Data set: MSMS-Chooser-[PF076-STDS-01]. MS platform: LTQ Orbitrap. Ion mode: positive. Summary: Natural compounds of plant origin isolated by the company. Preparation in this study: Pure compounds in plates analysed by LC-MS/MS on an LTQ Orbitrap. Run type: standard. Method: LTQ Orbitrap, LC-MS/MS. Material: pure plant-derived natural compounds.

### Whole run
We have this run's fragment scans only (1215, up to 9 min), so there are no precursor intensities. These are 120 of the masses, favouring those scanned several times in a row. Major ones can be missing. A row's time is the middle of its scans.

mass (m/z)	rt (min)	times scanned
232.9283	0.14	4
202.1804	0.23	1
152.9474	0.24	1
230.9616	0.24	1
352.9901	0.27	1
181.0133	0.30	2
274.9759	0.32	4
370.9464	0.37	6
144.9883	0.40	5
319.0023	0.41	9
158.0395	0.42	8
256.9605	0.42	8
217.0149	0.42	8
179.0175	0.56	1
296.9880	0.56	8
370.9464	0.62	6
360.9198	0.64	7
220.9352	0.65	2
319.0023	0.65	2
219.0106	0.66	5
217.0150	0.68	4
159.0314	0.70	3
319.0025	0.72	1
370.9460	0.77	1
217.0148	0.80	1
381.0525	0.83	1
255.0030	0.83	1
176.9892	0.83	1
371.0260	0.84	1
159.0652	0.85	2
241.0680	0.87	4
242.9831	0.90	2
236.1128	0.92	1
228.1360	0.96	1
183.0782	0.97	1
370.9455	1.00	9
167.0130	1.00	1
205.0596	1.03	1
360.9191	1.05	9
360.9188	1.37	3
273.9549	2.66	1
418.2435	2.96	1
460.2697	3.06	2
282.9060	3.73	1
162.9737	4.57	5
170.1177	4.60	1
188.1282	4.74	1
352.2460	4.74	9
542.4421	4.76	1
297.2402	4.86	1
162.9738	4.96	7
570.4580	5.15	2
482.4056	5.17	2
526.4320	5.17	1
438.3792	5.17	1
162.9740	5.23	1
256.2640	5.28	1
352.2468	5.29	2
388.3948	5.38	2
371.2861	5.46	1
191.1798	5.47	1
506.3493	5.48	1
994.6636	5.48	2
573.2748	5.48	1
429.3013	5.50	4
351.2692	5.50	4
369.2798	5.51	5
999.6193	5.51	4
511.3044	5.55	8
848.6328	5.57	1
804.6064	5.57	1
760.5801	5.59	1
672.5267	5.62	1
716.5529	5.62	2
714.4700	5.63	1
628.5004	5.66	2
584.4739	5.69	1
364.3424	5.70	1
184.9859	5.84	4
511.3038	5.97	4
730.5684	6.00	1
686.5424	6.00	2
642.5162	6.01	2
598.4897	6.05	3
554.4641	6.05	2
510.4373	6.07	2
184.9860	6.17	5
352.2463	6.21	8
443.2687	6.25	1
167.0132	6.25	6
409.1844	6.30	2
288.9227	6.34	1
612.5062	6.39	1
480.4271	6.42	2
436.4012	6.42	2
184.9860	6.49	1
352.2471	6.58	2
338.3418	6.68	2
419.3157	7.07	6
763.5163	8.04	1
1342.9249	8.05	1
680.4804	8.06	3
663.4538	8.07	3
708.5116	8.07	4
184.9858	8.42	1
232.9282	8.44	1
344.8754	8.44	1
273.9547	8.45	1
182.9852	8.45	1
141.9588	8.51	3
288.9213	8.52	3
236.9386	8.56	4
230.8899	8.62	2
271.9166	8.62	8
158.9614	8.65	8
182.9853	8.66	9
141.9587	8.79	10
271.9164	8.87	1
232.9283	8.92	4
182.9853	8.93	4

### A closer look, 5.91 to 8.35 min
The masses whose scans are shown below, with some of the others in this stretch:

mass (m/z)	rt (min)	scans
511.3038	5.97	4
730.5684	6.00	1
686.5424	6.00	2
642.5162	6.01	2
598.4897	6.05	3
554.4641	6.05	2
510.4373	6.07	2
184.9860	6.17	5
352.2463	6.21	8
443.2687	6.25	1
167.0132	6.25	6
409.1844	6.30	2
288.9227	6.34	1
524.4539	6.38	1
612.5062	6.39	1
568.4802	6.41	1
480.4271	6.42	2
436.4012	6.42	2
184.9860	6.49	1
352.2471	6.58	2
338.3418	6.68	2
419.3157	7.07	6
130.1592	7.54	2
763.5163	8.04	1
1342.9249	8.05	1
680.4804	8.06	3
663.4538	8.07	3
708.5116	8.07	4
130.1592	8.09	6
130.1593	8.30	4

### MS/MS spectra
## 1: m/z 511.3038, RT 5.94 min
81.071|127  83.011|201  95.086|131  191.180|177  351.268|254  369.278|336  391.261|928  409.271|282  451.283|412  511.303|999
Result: Level 3: C29H44O6 | [M+Na]+ | COC(=O)C1OC=C2C(OC(C)=O)CC3C4(C)CCC5C(C)(C)CCCC5(C)C4CC(O)C3(C)C21 or isomer.
Peak formulas, by exact mass: 511.303 C29H44NaO6+ (precursor); 451.283 C27H40NaO4+ (C2H4O2 lost); 409.271 C25H38NaO3+; 391.261 C25H36NaO2+; 191.180 C14H23+; 95.086 C7H11+; 83.011 C2H4NaO2+; 81.071 C6H9+

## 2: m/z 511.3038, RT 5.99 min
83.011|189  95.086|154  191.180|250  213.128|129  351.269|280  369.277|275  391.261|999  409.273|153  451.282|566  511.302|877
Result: Level 2: C29H44O6 | [M+Na]+ | C1(C(=O)OC)OC=C2C(OC(C)=O)CC3C4(C)CCC5C(C)(C)CCCC5(C)C4CC(O)C3(C)C21.
Peak formulas, by exact mass: 511.302 C29H44NaO6+ (precursor); 451.282 C27H40NaO4+ (C2H4O2 lost); 391.261 C25H36NaO2+; 369.277 C23H38NaO2+; 213.128 C15H17O+; 191.180 C14H23+; 95.086 C7H11+; 83.011 C2H4NaO2+

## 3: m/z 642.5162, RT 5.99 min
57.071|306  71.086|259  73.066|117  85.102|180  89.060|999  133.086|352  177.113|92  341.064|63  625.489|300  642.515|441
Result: C33H72NO10+; most likely C33H68O10 as [M+NH4]+. No structure assigned.
Peak formulas, by exact mass: 642.515 C33H72NO10+ (precursor); 625.489 C33H69O10+ (NH3 lost); 177.113 C8H17O4+; 133.086 C6H13O3+; 89.060 C4H9O2+; 85.102 C6H13+; 73.066 C4H9O+; 71.086 C5H11+; 57.071 C4H9+

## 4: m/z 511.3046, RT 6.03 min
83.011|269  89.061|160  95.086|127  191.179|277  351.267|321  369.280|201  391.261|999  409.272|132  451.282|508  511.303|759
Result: Level 3: C29H44O6 | [M+Na]+ | C1C2C3(C)CCCC(C)(C)C3CCC2(C)C2CC(OC(C)=O)C3=COC(C(=O)OC)C3C2(C)C1O or isomer.
Peak formulas, by exact mass: 511.303 C29H44NaO6+ (precursor); 451.282 C27H40NaO4+ (C2H4O2 lost); 409.272 C25H38NaO3+; 391.261 C25H36NaO2+; 191.179 C14H23+; 95.086 C7H11+; 83.011 C2H4NaO2+

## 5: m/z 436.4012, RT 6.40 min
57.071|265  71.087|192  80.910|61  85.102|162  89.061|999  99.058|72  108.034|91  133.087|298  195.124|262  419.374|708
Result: C24H54NO5+; most likely C24H50O5 as [M+NH4]+. No structure assigned. Class: Organooxygen compounds.
Possible structures for C24H50O5 [M+NH4]+ (probability): 2-[2-[2-(2-hexadecoxyethoxy)ethoxy]ethoxy]ethanol, CCCCCCCCCCCCCCCCOCCOCCOCCOCCO, p=49%; something else, p=51%
Peak formulas, by exact mass: 419.374 C24H51O5+ (NH3 lost); 195.124 C8H19O5+; 85.102 C6H13+; 71.087 C5H11+; 57.071 C4H9+

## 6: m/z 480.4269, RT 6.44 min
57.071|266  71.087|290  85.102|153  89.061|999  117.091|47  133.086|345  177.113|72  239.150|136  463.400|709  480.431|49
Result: C26H58NO6+; most likely C26H54O6 as [M+NH4]+. No structure assigned.
Possible structures for C26H54O6 [M+NH4]+ (probability): 2-[2-[2-[2-(2-hexadecoxyethoxy)ethoxy]ethoxy]ethoxy]ethanol, CCCCCCCCCCCCCCCCOCCOCCOCCOCCOCCO, p=48%; something else, p=52%
Peak formulas, by exact mass: 480.431 C26H58NO6+ (precursor); 463.400 C26H55O6+ (NH3 lost); 239.150 C10H23O6+; 117.091 C6H13O2+; 85.102 C6H13+; 71.087 C5H11+; 57.071 C4H9+

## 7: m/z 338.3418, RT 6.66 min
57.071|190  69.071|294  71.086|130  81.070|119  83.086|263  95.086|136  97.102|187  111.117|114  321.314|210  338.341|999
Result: [M+H]+ of FA 22:1 amide, C22H43NO; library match, given at the level the spectrum supports. The chain is known only by its carbons and double bonds.
Peak formulas, by exact mass: 338.341 C22H44NO+ (precursor); 321.314 C22H41O+ (NH3 lost); 111.117 C8H15+; 97.102 C7H13+; 95.086 C7H11+; 83.086 C6H11+; 81.070 C6H9+; 71.086 C5H11+; 69.071 C5H9+; 57.071 C4H9+

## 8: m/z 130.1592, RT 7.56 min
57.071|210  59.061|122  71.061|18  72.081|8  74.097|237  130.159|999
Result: Composition C8H20N+; not identified further. Class: Organonitrogen compounds.
Peak formulas, by exact mass: 130.159 C8H20N+ (precursor); 74.097 C4H12N+ (C4H8 lost); 57.071 C4H9+ (C4H11N lost)

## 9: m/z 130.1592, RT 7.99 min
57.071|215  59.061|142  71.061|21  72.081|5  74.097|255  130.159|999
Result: Composition C8H20N+; not identified further. Class: Organonitrogen compounds.
Peak formulas, by exact mass: 130.159 C8H20N+ (precursor); 74.097 C4H12N+ (C4H8 lost); 57.071 C4H9+ (C4H11N lost)

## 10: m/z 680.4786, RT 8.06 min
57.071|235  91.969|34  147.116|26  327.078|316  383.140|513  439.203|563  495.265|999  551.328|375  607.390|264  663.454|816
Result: Likely Tris(2,4-di-tert-butylphenyl)phosphate, CC(C)(C)c1ccc(OP(=O)(Oc2ccc(C(C)(C)C)cc2C(C)(C)C)Oc2ccc(C(C)(C)C)cc2C(C)(C)C)c(C(C)(C)C)c1 (C42H63O4P, [M+NH4]+). Class: Organic phosphoric acids and derivatives.
Possible structures for C42H63O4P [M+NH4]+ (probability): Tris(2,4-di-tert-butylphenyl)phosphate, CC(C)(C)c1ccc(OP(=O)(Oc2ccc(C(C)(C)C)cc2C(C)(C)C)Oc2ccc(C(C)(C)C)cc2C(C)(C)C)c(C(C)(C)C)c1, p=84%; something else, p=16%
Peak formulas, by exact mass: 663.454 C42H64O4P+ (NH3 lost); 607.390 C38H56O4P+ (C4H11N lost); 551.328 C34H48O4P+; 495.265 C30H40O4P+; 439.203 C26H32O4P+; 383.140 C22H24O4P+; 327.078 C18H16O4P+; 57.071 C4H9+

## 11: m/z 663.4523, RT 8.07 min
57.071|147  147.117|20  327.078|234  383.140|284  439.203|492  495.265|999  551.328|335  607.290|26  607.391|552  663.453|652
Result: Elutes with scan 10, and the two masses fit one molecule, C42H63O4P, as [M+NH4]+ there and [M+H]+ here. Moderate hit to Tris(2,4-di-tert-butylphenyl)phosphate, CC(C)(C)c1ccc(OP(=O)(Oc2ccc(C(C)(C)C)cc2C(C)(C)C)Oc2ccc(C(C)(C)C)cc2C(C)(C)C)c(C(C)(C)C)c1; C42H63O4P as [M+H]+. The formula is firmer than the structure. Compound class: Organic acids and derivatives / Organic phosphoric acids and derivatives.
Peak formulas, by exact mass: 663.453 C42H64O4P+ (precursor); 607.391 C38H56O4P+ (C4H8 lost); 551.328 C34H48O4P+; 495.265 C30H40O4P+; 439.203 C26H32O4P+; 383.140 C22H24O4P+

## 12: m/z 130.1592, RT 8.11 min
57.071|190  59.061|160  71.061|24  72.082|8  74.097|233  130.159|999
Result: Composition C8H20N+; not identified further. Class: Organonitrogen compounds.
Peak formulas, by exact mass: 130.159 C8H20N+ (precursor); 74.097 C4H12N+ (C4H8 lost); 57.071 C4H9+ (C4H11N lost)

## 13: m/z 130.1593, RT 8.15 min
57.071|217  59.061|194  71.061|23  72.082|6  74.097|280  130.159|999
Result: Composition C8H20N+; not identified further. Class: Organonitrogen compounds.
Peak formulas, by exact mass: 130.159 C8H20N+ (precursor); 74.097 C4H12N+ (C4H8 lost); 57.071 C4H9+ (C4H11N lost)

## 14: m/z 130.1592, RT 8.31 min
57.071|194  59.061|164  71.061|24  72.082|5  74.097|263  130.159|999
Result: Composition C8H20N+; not identified further. Class: Organonitrogen compounds.
Peak formulas, by exact mass: 130.159 C8H20N+ (precursor); 74.097 C4H12N+ (C4H8 lost); 57.071 C4H9+ (C4H11N lost)

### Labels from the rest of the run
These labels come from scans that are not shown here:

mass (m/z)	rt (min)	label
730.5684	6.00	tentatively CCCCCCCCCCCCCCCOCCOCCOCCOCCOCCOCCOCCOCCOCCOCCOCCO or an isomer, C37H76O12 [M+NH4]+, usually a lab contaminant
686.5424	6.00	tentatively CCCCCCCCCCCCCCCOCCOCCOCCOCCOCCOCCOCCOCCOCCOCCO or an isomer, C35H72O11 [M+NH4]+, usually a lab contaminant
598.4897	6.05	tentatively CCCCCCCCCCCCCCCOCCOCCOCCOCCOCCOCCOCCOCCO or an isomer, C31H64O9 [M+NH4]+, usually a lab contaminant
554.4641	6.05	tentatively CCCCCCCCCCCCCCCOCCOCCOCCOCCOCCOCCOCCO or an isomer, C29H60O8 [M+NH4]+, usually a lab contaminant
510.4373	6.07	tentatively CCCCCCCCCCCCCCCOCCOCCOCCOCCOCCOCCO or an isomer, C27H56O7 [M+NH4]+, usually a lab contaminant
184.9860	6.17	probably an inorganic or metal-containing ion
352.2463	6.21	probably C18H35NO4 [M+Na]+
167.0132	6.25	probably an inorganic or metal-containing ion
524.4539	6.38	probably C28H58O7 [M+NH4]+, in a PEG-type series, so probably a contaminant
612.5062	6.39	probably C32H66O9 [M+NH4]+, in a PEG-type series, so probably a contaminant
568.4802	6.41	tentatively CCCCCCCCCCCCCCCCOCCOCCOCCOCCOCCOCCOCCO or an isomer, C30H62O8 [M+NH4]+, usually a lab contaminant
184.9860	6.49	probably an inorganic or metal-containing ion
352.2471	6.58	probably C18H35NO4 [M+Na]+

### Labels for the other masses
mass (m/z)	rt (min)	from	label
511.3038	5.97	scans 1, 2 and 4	putatively COC(=O)C1OC=C2C(OC(C)=O)CC3C4(C)CCC5C(C)(C)CCCC5(C)C4CC(O)C3(C)C21, C29H44O6 [M+Na]+
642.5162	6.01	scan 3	probably C33H68O10 [M+NH4]+, in a PEG-type series, so probably a contaminant
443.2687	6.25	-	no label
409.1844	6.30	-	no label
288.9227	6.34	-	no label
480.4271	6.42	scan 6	probably C26H54O6 [M+NH4]+, in a PEG-type series, so probably a contaminant
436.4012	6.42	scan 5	probably C24H50O5 [M+NH4]+, in a PEG-type series, so probably a contaminant
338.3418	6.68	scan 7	putatively FA 22:1 amide, C22H43NO [M+H]+, usually a lab contaminant
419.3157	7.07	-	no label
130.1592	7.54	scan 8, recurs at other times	C8H20N+ (perhaps background, or a peak's tail)
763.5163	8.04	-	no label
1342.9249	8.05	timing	probably [2M+NH4]+ of the molecule that gives 680.4804 (likely Tris(2,4-di-tert-butylphenyl)phosphate), usually a lab contaminant
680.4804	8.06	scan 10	likely Tris(2,4-di-tert-butylphenyl)phosphate, C42H63O4P [M+NH4]+, usually a lab contaminant
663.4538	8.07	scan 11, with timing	probably [M+H]+ of the molecule that gives 680.4804 (likely Tris(2,4-di-tert-butylphenyl)phosphate), usually a lab contaminant
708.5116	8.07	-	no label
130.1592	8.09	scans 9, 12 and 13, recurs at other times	C8H20N+ (perhaps background, or a peak's tail)
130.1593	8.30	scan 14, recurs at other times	C8H20N+ (perhaps background, or a peak's tail)

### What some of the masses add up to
- At 8.06 min, 3 masses probably come from one molecule, likely Tris(2,4-di-tert-butylphenyl)phosphate (C42H63O4P), usually a lab contaminant: 680.4804 [M+NH4]+, 663.4538 [M+H]+ and 1342.9249 [2M+NH4]+.